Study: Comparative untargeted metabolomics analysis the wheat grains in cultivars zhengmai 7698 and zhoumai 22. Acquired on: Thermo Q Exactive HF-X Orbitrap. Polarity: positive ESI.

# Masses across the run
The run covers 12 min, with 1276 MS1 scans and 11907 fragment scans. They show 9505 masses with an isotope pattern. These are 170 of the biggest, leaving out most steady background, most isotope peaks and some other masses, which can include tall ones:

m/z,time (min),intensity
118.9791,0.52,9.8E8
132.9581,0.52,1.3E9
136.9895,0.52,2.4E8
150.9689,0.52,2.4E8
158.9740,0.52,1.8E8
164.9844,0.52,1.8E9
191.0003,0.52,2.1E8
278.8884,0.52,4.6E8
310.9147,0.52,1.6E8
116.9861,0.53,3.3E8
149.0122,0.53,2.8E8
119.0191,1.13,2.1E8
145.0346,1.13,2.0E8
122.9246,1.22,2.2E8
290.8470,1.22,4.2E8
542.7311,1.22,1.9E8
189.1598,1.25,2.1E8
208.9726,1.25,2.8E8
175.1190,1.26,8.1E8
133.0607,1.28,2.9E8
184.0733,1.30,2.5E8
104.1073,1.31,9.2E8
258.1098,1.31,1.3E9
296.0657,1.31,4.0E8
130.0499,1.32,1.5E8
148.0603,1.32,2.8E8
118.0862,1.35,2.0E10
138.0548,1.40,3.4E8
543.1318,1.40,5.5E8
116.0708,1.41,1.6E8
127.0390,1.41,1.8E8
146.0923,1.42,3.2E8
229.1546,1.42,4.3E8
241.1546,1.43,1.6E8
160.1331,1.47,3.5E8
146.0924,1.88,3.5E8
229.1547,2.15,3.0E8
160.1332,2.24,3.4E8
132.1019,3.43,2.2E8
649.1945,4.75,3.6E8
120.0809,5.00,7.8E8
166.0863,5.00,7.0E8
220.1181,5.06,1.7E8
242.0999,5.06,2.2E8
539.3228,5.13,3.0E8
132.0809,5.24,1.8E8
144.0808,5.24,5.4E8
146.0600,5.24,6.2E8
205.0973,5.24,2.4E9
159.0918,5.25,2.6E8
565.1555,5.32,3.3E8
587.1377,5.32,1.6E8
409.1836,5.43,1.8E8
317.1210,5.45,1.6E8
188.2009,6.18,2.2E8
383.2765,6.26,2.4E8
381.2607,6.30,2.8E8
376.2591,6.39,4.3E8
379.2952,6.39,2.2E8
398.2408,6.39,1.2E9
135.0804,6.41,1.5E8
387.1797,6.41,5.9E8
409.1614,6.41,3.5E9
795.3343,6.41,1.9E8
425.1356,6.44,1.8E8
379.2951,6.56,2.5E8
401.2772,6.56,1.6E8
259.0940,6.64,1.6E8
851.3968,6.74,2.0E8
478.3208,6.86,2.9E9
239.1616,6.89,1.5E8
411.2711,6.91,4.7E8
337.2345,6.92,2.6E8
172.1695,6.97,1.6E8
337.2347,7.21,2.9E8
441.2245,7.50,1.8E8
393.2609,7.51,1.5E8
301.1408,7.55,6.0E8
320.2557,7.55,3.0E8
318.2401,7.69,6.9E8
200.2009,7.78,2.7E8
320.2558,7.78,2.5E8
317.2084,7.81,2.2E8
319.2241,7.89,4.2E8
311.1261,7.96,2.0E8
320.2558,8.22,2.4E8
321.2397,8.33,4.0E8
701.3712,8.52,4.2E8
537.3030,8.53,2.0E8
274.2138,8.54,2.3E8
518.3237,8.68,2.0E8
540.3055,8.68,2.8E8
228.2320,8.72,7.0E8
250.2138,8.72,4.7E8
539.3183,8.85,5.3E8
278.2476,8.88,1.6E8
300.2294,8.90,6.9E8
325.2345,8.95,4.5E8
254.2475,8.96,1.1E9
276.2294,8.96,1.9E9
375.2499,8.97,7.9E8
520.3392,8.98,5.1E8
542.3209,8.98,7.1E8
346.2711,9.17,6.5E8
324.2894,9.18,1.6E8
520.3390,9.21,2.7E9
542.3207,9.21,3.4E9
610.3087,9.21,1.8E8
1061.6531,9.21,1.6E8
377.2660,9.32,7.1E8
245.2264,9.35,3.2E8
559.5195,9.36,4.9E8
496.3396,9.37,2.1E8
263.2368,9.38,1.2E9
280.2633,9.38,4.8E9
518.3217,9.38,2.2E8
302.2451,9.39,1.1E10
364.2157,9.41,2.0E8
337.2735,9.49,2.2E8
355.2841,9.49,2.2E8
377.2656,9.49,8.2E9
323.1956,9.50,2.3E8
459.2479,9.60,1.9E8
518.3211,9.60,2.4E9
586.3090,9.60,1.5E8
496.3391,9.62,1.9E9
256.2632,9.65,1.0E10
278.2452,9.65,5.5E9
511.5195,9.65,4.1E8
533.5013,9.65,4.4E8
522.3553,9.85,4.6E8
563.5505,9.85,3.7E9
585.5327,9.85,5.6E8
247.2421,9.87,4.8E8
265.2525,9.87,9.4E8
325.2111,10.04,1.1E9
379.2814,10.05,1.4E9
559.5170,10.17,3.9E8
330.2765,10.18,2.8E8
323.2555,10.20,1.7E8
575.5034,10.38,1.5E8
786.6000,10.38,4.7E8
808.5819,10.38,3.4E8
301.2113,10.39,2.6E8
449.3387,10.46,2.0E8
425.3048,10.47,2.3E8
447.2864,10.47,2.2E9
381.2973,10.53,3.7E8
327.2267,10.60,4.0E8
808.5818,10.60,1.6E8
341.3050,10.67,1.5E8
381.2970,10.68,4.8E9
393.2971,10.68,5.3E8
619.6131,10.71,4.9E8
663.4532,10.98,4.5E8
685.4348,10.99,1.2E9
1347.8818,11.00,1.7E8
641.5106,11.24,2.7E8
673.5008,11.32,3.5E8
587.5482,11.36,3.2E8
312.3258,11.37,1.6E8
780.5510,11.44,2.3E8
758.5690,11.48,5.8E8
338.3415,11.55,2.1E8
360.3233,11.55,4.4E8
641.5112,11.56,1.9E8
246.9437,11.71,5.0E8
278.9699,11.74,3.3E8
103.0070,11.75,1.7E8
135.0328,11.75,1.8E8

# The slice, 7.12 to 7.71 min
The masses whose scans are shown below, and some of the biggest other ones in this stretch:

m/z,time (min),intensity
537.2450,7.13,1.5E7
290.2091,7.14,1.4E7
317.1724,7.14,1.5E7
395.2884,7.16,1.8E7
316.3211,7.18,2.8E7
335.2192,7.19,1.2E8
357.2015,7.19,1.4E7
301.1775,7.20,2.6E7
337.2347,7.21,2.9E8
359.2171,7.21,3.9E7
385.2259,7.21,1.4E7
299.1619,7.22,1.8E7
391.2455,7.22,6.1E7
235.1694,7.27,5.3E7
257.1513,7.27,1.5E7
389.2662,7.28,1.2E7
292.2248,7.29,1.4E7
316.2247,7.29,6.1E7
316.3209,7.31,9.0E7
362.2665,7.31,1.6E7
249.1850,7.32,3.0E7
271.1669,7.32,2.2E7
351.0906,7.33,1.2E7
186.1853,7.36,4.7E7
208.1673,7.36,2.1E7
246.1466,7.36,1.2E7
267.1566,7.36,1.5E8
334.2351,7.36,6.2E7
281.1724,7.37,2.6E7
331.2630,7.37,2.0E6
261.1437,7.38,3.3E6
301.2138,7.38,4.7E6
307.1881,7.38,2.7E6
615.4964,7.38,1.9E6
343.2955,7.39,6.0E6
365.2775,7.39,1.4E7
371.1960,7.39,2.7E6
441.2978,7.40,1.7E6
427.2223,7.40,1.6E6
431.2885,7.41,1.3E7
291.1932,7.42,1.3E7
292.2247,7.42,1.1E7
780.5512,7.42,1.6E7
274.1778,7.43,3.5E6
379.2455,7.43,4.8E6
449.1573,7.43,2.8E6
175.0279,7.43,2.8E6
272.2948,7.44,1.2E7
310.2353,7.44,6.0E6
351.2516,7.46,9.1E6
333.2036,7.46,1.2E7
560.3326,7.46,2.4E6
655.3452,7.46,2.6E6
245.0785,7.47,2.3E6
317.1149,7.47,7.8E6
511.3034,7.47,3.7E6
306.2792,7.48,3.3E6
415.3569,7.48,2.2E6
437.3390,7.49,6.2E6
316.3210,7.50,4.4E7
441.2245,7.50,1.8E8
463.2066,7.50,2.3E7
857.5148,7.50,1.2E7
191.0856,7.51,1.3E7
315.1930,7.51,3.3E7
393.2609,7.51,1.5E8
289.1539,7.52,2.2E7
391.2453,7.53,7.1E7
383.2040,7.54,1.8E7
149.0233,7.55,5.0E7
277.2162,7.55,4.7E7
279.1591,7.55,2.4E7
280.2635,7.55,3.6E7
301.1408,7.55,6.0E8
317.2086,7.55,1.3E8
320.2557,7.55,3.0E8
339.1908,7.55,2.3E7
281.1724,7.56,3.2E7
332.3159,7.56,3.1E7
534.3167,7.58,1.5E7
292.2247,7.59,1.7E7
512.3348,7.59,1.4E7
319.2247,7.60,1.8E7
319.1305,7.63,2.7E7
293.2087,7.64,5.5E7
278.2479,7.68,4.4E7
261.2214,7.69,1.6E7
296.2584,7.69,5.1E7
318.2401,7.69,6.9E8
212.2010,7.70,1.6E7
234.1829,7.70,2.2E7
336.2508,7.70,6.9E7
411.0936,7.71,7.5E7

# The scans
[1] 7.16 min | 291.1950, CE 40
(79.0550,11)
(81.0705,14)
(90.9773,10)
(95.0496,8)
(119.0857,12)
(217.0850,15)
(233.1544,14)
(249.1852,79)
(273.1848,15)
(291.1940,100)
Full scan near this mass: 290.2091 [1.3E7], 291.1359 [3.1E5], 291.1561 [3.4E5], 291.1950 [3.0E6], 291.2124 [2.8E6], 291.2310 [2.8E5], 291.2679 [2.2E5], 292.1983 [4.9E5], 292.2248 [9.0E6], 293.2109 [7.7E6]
Mass differences fit C2H2O to 249.1852. Candidate ion formulas, none certain: C18H27O3+ 0.94. Assuming C18H27O3+: fragment formulas: 273.1848 C18H25O2+, 249.1852 C16H25O2+, 233.1544 C15H21O2+, 119.0857 C9H11+, 95.0496 C6H7O+, 81.0705 C6H9+, 79.0550 C6H7+. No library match. The spectrum may be mixed.

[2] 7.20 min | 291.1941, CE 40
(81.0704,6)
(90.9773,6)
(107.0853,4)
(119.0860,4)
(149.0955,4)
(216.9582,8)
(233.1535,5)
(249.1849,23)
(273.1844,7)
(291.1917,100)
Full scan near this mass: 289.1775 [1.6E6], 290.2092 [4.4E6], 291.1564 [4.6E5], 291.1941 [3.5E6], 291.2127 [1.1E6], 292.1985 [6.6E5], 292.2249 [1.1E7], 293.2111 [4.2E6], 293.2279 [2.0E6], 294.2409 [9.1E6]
Mass differences fit H2O to 273.1844, C2H2O to 249.1849. Low-mass fragments fit 119.0860 C9H11+, 107.0853 C8H11+, 81.0704 C6H9+. No confident formula. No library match.

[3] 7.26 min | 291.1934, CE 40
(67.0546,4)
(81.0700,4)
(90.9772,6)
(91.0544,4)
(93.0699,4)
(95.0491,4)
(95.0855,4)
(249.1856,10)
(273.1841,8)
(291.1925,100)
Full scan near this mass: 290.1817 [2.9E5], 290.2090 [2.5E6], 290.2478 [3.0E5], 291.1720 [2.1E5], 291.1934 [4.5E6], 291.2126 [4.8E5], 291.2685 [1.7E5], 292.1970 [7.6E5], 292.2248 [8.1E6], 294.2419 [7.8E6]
Mass differences fit H2O to 273.1841. Low-mass fragments fit 95.0855 C7H11+, 93.0699 C7H9+, 91.0544 C7H7+, 81.0700 C6H9+, 67.0546 C5H7+. No confident formula. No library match.

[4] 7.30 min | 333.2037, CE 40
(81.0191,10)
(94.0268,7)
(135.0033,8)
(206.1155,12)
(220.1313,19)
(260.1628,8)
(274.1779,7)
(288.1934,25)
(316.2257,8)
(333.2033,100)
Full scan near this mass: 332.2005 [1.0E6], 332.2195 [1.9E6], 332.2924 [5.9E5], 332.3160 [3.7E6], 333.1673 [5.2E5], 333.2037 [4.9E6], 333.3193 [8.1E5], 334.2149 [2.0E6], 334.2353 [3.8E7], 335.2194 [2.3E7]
No confident formula. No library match.

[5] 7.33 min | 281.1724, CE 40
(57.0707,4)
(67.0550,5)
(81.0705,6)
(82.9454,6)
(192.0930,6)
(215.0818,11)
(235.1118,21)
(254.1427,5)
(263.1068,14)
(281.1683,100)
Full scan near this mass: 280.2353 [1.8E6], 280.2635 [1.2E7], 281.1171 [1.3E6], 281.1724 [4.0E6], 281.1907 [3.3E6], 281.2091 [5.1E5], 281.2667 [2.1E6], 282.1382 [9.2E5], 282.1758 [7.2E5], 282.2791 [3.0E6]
Low-mass fragments fit 81.0705 C6H9+, 67.0550 C5H7+, 57.0707 C4H9+. No confident formula. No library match. The spectrum may be mixed.

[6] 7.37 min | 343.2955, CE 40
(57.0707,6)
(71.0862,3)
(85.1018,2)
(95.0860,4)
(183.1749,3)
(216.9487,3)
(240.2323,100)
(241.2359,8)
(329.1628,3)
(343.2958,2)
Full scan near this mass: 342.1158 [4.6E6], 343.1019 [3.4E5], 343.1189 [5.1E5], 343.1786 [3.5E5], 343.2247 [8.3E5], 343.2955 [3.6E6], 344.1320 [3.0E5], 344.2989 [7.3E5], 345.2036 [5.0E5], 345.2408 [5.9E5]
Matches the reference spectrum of Lauramidopropyl betaine. Formula C19H38N2O3, ion [M+H]+, structure [N+](C)(C)(CCCNC(=O)CCCCCCCCCCC)CC(=O)[O-]. Branching and double-bond position are not determined by this spectrum.
Assigned peaks:
- 57.0707 C4H9+
- 71.0862 C5H11+
- 85.1018 C6H13+
- 95.0860 C7H11+
- 183.1749 C12H23O+
- 240.2323 C15H30NO+
- 343.2958 precursor

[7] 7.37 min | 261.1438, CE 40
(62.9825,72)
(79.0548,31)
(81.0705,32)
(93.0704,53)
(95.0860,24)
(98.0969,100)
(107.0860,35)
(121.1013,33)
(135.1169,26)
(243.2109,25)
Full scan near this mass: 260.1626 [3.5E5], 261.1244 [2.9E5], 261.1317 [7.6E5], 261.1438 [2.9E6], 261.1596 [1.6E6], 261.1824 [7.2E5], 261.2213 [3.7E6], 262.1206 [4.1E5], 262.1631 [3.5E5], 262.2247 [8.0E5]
Low-mass fragments fit 135.1169 C10H15+, 121.1013 C9H13+, 107.0860 C8H11+, 98.0969 C6H12N+, 95.0860 C7H11+, 93.0704 C7H9+, 81.0705 C6H9+, 79.0548 C6H7+. No confident formula. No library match. The spectrum may be mixed.

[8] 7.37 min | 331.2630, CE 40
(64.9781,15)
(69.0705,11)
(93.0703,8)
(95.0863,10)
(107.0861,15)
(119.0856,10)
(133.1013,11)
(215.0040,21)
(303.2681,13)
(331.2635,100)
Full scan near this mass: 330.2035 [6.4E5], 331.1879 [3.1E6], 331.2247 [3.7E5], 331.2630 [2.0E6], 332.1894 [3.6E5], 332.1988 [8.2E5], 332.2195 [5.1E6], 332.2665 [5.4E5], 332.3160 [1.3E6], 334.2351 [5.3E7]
Ion formula C22H35O2+; adduct and structure open. Estimated probability 1.00. The spectrum may be mixed.
Assigned peaks:
- 69.0705 C5H9+
- 93.0703 C7H9+
- 95.0863 C7H11+
- 107.0861 C8H11+
- 119.0856 C9H11+
- 133.1013 C10H13+
- 303.2681 C21H35O+
- 331.2635 precursor

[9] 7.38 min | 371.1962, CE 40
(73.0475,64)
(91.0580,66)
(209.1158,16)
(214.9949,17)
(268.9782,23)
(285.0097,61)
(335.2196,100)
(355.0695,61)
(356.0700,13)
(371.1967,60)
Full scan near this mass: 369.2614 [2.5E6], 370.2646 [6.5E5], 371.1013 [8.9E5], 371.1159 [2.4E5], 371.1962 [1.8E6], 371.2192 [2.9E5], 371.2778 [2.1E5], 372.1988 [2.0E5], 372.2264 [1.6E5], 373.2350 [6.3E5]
Likely siloxane background ion. Estimated probability 0.95.

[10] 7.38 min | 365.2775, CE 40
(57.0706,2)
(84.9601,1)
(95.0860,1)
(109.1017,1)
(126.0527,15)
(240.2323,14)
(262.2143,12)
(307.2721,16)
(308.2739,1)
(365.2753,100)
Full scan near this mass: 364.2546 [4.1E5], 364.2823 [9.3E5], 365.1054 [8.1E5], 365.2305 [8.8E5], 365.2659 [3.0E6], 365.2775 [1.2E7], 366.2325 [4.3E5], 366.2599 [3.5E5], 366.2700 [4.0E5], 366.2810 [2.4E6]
Elutes with scan 6, and the two masses fit one molecule, C19H38N2O3, as [M+H]+ there and [M+Na]+ here. Without that clue: Low-mass fragments fit 109.1017 C8H13+, 95.0860 C7H11+, 57.0706 C4H9+. Candidate ion formulas, none certain: C19H38N2NaO3+ 0.14. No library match.

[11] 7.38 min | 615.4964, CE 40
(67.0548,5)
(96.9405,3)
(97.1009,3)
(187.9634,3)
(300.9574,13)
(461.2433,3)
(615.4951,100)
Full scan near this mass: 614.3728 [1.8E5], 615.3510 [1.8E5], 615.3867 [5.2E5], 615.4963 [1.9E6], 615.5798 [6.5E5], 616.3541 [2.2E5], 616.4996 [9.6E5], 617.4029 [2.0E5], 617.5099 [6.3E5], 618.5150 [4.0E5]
Low-mass fragments fit 97.1009 C7H13+, 67.0548 C5H7+. No confident formula. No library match.

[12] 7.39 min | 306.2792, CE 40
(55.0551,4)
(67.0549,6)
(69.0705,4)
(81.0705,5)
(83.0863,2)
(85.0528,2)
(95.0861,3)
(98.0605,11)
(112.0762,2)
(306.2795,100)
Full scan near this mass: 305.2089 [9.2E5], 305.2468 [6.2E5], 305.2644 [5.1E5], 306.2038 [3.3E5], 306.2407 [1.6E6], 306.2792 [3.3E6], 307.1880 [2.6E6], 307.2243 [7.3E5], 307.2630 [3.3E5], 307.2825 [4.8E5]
Ion C20H36NO+, likely [M+H]+ of C20H35NO; structure open. Estimated probability 0.72.
Assigned peaks:
- 55.0551 C4H7+
- 67.0549 C5H7+
- 69.0705 C5H9+
- 81.0705 C6H9+
- 83.0863 C6H11+
- 95.0861 C7H11+
- 98.0605 C5H8NO+
- 112.0762 C6H10NO+
- 306.2795 precursor

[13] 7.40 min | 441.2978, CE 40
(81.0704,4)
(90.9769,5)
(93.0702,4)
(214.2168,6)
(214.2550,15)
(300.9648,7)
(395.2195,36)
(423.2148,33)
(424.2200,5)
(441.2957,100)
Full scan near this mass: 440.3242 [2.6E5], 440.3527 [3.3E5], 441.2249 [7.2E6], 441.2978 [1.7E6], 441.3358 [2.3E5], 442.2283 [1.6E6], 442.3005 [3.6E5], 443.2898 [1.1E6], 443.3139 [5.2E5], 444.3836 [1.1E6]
Low-mass fragments fit 93.0702 C7H9+, 81.0704 C6H9+. No confident formula. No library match. The spectrum may be mixed.

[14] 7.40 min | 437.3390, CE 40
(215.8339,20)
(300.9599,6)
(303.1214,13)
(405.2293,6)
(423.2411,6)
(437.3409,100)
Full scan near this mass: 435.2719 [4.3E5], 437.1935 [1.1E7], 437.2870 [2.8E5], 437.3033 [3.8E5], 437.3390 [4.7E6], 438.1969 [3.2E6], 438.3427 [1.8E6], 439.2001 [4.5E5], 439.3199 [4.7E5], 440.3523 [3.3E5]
Ion formula C28H46NaO2+; adduct and structure open. This ion alone may not settle the call. The spectrum may be mixed.

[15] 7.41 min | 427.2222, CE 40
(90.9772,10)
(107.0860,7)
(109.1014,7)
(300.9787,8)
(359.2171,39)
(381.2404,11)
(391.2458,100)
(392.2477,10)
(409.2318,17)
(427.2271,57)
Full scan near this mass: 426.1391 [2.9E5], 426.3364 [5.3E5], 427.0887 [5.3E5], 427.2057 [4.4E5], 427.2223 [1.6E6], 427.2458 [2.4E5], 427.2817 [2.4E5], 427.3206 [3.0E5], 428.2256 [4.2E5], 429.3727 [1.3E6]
Mass differences fit HCl to 391.2458. Low-mass fragments fit 109.1014 C8H13+, 107.0860 C8H11+. No confident formula. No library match. The spectrum may be mixed.

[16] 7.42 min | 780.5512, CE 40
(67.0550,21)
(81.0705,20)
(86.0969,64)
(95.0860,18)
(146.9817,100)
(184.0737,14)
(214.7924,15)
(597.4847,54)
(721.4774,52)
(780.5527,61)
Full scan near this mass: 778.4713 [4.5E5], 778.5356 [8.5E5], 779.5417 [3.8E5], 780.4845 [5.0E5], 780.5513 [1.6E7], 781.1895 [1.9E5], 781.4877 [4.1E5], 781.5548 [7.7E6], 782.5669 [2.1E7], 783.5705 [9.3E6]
Ion C42H80NNaO8P+, likely [M+Na]+ of C42H80NO8P; structure open. Estimated probability 0.89.
Assigned peaks:
- 67.0550 C5H7+
- 81.0705 C6H9+
- 86.0969 C5H12N+
- 95.0860 C7H11+
- 146.9817 C2H5NaO4P+
- 721.4774 C39H71NaO8P+
- 780.5527 precursor

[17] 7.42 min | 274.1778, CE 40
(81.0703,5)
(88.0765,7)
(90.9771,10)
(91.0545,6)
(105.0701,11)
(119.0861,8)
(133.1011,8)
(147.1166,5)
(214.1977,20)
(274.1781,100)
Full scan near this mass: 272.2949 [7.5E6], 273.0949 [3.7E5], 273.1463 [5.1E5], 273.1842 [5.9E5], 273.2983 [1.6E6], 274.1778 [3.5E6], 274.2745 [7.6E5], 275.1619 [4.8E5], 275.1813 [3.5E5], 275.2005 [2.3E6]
Ion formula probably C15H25NNaO2+. Estimated probability 0.63.
Assigned peaks:
- 81.0703 C6H9+
- 88.0765 C4H10NO+
- 91.0545 C7H7+
- 105.0701 C8H9+
- 119.0861 C9H11+
- 133.1011 C10H13+
- 147.1166 C11H15+
- 274.1781 precursor

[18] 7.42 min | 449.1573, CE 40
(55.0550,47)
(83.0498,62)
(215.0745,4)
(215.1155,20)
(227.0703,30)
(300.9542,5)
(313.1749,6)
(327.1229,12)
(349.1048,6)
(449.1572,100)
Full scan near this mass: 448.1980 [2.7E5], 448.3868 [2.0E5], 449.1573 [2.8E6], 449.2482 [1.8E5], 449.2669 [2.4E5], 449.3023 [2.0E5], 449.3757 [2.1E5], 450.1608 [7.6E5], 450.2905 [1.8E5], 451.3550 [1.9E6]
Ion C24H26NaO7+, likely [M+Na]+ of C24H26O7; structure open. Estimated probability 0.95.
Ranked candidates for C24H26O7 [M+Na]+:
- 0.17 CC=C(C)C(=O)OC1c2c(ccc3ccc(=O)oc23)OC(C)(C)C1OC(=O)C(C)=CC
- 0.13 CC(C)=CC(=O)OC1c2c(ccc3ccc(=O)oc23)OC(C)(C)C1OC(=O)C=C(C)C
- 0.10 Calipteryxin, CC=C(C)C(=O)OC1C(OC(=O)C=C(C)C)c2c(ccc3ccc(=O)oc23)OC1(C)C
- 0.04 Decursidin, CC(C)=CC(=O)OC1c2cc3ccc(=O)oc3cc2OC(C)(C)C1OC(=O)C=C(C)C
- 0.04 CCC=CC(=O)OC1c2c(ccc3ccc(=O)oc23)OC(C)(C)C1OC(=O)C=CCC
- 0.52 not listed
Assigned peaks:
- 55.0550 C4H7+
- 83.0498 C5H7O+
- 227.0703 C14H11O3+
- 327.1229 C19H19O5+
- 349.1048 C19H18NaO5+
- 449.1572 precursor

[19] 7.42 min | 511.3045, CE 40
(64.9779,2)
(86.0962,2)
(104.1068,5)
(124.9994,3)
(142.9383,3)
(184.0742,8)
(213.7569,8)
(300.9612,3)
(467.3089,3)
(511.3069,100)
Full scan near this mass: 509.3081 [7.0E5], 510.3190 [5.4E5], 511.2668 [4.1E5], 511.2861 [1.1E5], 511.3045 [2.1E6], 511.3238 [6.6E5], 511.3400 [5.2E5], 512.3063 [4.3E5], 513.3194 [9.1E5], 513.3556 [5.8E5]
Low-mass fragments fit 104.1068 C5H14NO+, 86.0962 C5H12N+. No confident formula. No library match.

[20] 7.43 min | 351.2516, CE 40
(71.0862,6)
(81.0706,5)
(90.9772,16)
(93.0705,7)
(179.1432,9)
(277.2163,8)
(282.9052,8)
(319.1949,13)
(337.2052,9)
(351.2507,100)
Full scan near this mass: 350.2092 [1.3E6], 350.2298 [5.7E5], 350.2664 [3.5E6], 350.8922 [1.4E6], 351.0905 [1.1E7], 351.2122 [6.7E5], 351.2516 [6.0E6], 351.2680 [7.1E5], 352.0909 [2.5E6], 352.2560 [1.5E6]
Low-mass fragments fit 93.0705 C7H9+, 81.0706 C6H9+, 71.0862 C5H11+. No confident formula. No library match. The spectrum may be mixed.

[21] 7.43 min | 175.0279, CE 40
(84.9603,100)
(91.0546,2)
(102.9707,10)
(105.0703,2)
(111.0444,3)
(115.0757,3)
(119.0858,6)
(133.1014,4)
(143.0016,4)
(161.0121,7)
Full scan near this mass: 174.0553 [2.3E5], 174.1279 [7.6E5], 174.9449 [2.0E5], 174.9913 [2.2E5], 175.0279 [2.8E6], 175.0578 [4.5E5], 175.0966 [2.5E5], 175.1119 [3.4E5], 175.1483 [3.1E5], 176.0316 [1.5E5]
Likely inorganic or metal-containing ion. Estimated probability 0.80.

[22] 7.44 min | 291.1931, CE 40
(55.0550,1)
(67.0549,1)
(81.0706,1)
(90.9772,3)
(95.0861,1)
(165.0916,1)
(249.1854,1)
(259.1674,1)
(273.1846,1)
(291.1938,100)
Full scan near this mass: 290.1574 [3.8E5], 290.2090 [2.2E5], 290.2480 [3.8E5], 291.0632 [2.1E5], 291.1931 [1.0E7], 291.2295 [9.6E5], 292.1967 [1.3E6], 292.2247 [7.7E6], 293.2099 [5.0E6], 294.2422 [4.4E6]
Ion formula probably C16H28NaO3+. Estimated probability 0.51.
Ranked candidates for C16H28O3 [M+Na]+:
- 0.41 COC(C)(C)CCCC(C)CC=CC(C)=CC(=O)O
- 0.59 not listed
Assigned peaks:
- 55.0550 C4H7+
- 67.0549 C5H7+
- 81.0706 C6H9+
- 95.0861 C7H11+
- 165.0916 C10H13O2+
- 249.1854 C16H25O2+
- 259.1674 C15H24NaO2+
- 291.1938 precursor

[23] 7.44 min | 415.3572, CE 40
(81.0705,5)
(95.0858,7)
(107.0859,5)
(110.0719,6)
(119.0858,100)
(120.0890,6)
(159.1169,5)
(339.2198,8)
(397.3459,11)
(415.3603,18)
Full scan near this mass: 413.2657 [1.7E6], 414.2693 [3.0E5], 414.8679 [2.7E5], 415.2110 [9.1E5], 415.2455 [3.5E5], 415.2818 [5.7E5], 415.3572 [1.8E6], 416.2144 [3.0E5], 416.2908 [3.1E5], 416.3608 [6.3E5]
Ion C28H47O2+, likely [M+H]+ of C28H46O2; structure open. Estimated probability 0.87. The spectrum may be mixed.
Assigned peaks:
- 81.0705 C6H9+
- 95.0858 C7H11+
- 107.0859 C8H11+
- 119.0858 C9H11+
- 159.1169 C12H15+
- 397.3459 C28H45O+
- 415.3603 precursor

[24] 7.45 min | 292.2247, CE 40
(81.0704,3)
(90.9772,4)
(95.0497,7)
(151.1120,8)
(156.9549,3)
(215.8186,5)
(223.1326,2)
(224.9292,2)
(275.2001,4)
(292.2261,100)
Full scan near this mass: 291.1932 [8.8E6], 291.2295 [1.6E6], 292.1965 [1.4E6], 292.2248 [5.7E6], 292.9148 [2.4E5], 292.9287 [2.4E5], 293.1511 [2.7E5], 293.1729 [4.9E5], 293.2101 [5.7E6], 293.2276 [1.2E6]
Mass differences fit NH3 to 275.2001. Low-mass fragments fit 81.0704 C6H9+. No confident formula. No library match.

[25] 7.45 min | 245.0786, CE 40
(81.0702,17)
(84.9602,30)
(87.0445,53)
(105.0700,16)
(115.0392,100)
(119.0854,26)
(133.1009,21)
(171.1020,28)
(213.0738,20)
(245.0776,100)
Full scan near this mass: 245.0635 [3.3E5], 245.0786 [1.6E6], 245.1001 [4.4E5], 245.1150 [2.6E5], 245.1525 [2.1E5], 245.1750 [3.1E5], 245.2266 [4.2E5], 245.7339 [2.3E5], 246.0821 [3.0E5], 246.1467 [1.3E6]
Low-mass fragments fit 133.1009 C10H13+, 119.0854 C9H11+, 115.0392 C5H7O3+, 105.0700 C8H9+, 87.0445 C4H7O2+, 81.0702 C6H9+. Candidate ion formulas, none certain: C7H18O7P+ 0.31. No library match. The spectrum may be mixed.

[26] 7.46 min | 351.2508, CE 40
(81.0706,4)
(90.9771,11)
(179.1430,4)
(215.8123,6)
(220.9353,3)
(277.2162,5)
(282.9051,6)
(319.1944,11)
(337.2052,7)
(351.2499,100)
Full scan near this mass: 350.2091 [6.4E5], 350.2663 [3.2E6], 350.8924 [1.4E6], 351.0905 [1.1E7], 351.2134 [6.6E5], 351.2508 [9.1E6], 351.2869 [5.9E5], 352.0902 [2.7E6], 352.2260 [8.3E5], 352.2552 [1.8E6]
Low-mass fragments fit 81.0706 C6H9+. No confident formula. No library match. The spectrum may be mixed.

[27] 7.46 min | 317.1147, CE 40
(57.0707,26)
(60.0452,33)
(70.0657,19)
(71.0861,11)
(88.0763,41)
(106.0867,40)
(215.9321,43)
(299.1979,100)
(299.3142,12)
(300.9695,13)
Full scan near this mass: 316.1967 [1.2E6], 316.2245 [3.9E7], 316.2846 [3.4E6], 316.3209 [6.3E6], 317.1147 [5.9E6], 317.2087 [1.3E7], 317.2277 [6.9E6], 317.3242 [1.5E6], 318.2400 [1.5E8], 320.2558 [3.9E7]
Low-mass fragments fit 106.0867 C4H12NO2+, 88.0763 C4H10NO+, 71.0861 C5H11+, 70.0657 C4H8N+, 60.0452 C2H6NO+, 57.0707 C4H9+. No confident formula. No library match. The spectrum may be mixed.

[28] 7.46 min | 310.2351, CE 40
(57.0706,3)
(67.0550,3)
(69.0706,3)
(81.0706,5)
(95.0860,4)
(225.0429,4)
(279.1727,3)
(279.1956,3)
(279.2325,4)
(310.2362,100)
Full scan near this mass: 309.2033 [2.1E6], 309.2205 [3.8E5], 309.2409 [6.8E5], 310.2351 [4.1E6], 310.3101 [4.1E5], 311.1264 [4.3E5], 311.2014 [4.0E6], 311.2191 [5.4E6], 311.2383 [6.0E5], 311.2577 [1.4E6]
Low-mass fragments fit 95.0860 C7H11+, 81.0706 C6H9+, 69.0706 C5H9+, 67.0550 C5H7+, 57.0706 C4H9+. No confident formula. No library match.

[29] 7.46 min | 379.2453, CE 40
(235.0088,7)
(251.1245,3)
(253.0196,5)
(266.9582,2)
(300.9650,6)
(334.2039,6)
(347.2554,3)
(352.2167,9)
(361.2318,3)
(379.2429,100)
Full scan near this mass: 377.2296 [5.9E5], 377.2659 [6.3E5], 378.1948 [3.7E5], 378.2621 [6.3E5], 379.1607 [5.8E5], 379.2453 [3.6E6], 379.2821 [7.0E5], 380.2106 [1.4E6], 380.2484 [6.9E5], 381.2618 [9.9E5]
No confident formula. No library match.

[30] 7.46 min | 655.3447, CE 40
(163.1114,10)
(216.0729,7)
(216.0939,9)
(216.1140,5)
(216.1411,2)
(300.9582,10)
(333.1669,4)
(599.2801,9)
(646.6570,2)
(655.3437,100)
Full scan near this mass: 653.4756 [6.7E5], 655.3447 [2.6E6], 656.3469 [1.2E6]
Ion formula probably C35H52NaO10+. This scan alone may not settle the call.

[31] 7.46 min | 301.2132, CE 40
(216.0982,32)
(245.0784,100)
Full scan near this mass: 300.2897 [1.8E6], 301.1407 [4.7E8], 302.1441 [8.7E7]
Ion formula C18H30NaO2+; adduct and structure open. This ion alone may not settle the call. The spectrum may be mixed.

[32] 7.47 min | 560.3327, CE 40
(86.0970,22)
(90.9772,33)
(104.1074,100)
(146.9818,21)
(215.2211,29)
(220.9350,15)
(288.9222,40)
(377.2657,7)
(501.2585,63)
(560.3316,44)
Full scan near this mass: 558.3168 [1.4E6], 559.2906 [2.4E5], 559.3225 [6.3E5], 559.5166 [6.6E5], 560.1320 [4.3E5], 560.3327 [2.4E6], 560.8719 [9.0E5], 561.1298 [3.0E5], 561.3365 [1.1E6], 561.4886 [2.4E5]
A weak lead: LPC 18:1;O, C26H52NO8P, [M+Na]+. Estimated probability 0.61.
Assigned peaks:
- 86.0970 C5H12N+
- 104.1074 C5H14NO+
- 146.9818 C2H5NaO4P+
- 377.2657 C21H38NaO4+
- 501.2585 C23H43NaO8P+
- 560.3316 precursor

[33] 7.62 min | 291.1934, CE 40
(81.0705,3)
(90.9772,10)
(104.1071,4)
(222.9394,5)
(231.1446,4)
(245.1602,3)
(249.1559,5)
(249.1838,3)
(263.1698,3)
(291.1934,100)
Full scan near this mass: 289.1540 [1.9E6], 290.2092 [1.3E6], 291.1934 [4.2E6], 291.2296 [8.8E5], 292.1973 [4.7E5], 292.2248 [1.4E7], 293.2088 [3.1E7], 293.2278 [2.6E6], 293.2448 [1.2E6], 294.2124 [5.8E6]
Mass differences fit C2H2O to 249.1838. Low-mass fragments fit 104.1071 C5H14NO+, 81.0705 C6H9+. No confident formula. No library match.

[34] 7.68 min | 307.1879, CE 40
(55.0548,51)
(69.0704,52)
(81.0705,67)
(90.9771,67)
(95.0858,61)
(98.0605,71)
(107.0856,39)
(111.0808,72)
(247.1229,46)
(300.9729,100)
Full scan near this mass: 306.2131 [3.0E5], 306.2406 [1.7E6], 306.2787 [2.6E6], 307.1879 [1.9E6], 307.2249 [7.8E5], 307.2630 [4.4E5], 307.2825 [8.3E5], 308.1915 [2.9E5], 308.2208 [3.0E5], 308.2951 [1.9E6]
Low-mass fragments fit 111.0808 C7H11O+, 107.0856 C8H11+, 98.0605 C5H8NO+, 95.0858 C7H11+, 81.0705 C6H9+, 69.0704 C5H9+, 55.0548 C4H7+. No confident formula. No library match. The spectrum may be mixed.

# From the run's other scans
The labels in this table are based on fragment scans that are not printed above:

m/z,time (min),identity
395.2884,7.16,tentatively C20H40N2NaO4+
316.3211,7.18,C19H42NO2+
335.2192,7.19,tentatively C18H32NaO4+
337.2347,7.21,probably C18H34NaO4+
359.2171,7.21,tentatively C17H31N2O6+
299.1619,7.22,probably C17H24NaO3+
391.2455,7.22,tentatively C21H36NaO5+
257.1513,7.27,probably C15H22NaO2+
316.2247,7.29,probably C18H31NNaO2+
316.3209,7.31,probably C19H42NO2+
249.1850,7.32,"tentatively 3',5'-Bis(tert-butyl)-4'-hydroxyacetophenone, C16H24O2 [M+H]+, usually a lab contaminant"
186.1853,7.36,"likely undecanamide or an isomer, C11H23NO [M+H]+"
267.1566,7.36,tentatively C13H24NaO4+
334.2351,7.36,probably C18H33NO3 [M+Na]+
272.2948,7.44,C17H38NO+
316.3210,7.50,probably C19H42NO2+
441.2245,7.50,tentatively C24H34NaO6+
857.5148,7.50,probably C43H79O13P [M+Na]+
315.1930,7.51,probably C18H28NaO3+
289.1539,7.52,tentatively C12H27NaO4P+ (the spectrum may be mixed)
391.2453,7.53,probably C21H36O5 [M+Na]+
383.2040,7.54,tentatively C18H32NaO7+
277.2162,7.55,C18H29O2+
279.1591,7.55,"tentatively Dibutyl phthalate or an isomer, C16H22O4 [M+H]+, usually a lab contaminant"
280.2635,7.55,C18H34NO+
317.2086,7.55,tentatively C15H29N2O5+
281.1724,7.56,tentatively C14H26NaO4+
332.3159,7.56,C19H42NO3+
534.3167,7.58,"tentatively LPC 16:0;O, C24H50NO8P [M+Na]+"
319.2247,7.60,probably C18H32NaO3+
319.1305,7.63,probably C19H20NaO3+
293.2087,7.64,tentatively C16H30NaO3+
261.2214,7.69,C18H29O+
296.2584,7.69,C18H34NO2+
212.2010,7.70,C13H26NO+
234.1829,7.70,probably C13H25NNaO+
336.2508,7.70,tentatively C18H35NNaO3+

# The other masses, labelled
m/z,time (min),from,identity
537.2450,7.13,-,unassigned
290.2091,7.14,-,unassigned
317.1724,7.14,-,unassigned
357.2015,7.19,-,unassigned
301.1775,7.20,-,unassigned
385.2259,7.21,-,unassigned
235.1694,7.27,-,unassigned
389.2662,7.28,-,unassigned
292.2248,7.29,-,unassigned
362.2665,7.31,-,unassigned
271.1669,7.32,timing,"probably [M+Na]+ of the molecule that gives 249.1850 (tentatively 3',5'-Bis(tert-butyl)-4'-hydroxyacetophenone), usually a lab contaminant"
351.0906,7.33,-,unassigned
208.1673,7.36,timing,probably [M+Na]+ of the molecule that gives 186.1853 (likely undecanamide or an isomer)
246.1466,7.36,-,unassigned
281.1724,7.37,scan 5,unassigned
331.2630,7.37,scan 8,C22H35O2+ (the spectrum may be mixed)
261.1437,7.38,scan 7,unassigned
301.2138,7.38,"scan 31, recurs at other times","probably C18H30NaO2+ (the spectrum may be mixed) (perhaps background, or a peak's tail)"
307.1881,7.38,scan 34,unassigned
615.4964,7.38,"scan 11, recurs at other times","unassigned (perhaps background, or a peak's tail)"
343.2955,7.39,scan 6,"putatively Lauramidopropyl betaine or an isomer, C19H38N2O3 [M+H]+, usually a lab contaminant"
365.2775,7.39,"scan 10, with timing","probably [M+Na]+ of the molecule that gives 343.2955 (putatively Lauramidopropyl betaine or an isomer), usually a lab contaminant"
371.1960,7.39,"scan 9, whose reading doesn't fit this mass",unassigned
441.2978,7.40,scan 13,unassigned
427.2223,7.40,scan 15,unassigned
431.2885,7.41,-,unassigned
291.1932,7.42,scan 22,tentatively C16H28NaO3+
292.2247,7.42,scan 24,unassigned
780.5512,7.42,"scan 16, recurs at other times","probably C42H80NO8P [M+Na]+ (perhaps background, or a peak's tail)"
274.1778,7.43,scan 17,tentatively C15H25NNaO2+
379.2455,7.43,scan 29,unassigned
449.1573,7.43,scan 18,probably C24H26O7 [M+Na]+
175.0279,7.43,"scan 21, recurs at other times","probably an inorganic or metal-containing ion (perhaps background, or a peak's tail)"
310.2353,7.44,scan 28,unassigned
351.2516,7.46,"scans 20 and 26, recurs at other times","unassigned (perhaps background, or a peak's tail)"
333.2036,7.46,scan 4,unassigned
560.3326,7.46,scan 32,"tentatively LPC 18:1;O, C26H52NO8P [M+Na]+"
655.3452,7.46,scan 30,tentatively C35H52NaO10+
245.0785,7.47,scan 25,unassigned
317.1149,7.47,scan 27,unassigned
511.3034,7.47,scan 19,unassigned
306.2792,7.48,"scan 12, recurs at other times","probably C20H35NO [M+H]+ (perhaps background, or a peak's tail)"
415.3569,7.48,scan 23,probably C28H46O2 [M+H]+ (the spectrum may be mixed)
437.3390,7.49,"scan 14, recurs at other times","probably C28H46NaO2+ (the spectrum may be mixed) (perhaps background, or a peak's tail)"
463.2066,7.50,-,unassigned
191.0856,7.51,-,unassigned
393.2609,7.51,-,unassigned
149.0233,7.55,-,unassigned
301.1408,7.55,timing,"probably [M+Na]+ of the molecule that gives 279.1591 (tentatively Dibutyl phthalate or an isomer), usually a lab contaminant"
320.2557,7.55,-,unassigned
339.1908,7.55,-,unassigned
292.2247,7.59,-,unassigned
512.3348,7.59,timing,probably [M+H]+ of the molecule that gives 534.3167 (tentatively LPC 16:0;O)
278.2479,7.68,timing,probably [M+H-H2O]+ of the molecule that gives 296.2584 (C18H33NO2)
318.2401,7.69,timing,probably [M+Na]+ of the molecule that gives 296.2584 (C18H33NO2)
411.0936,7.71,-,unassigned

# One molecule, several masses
- At 7.32 min, 2 masses probably come from one molecule, tentatively 3',5'-Bis(tert-butyl)-4'-hydroxyacetophenone (C16H24O2), usually a lab contaminant: 249.1850 [M+H]+ and 271.1669 [M+Na]+.
- At 7.36 min, 2 masses probably come from one molecule, likely undecanamide or an isomer (C11H23NO): 186.1853 [M+H]+ and 208.1673 [M+Na]+.
- At 7.39 min, 2 masses probably come from one molecule, putatively Lauramidopropyl betaine or an isomer (C19H38N2O3), usually a lab contaminant: 343.2955 [M+H]+ and 365.2775 [M+Na]+.
- At 7.55 min, 2 masses probably come from one molecule, tentatively Dibutyl phthalate or an isomer (C16H22O4), usually a lab contaminant: 279.1591 [M+H]+ and 301.1408 [M+Na]+.
- At 7.58 min, 2 masses probably come from one molecule, tentatively LPC 16:0;O (C24H50NO8P): 534.3167 [M+Na]+ and 512.3348 [M+H]+.
- At 7.69 min, 3 masses probably come from one molecule, C18H33NO2: 296.2584 [M+H]+, 318.2401 [M+Na]+ and 278.2479 [M+H-H2O]+.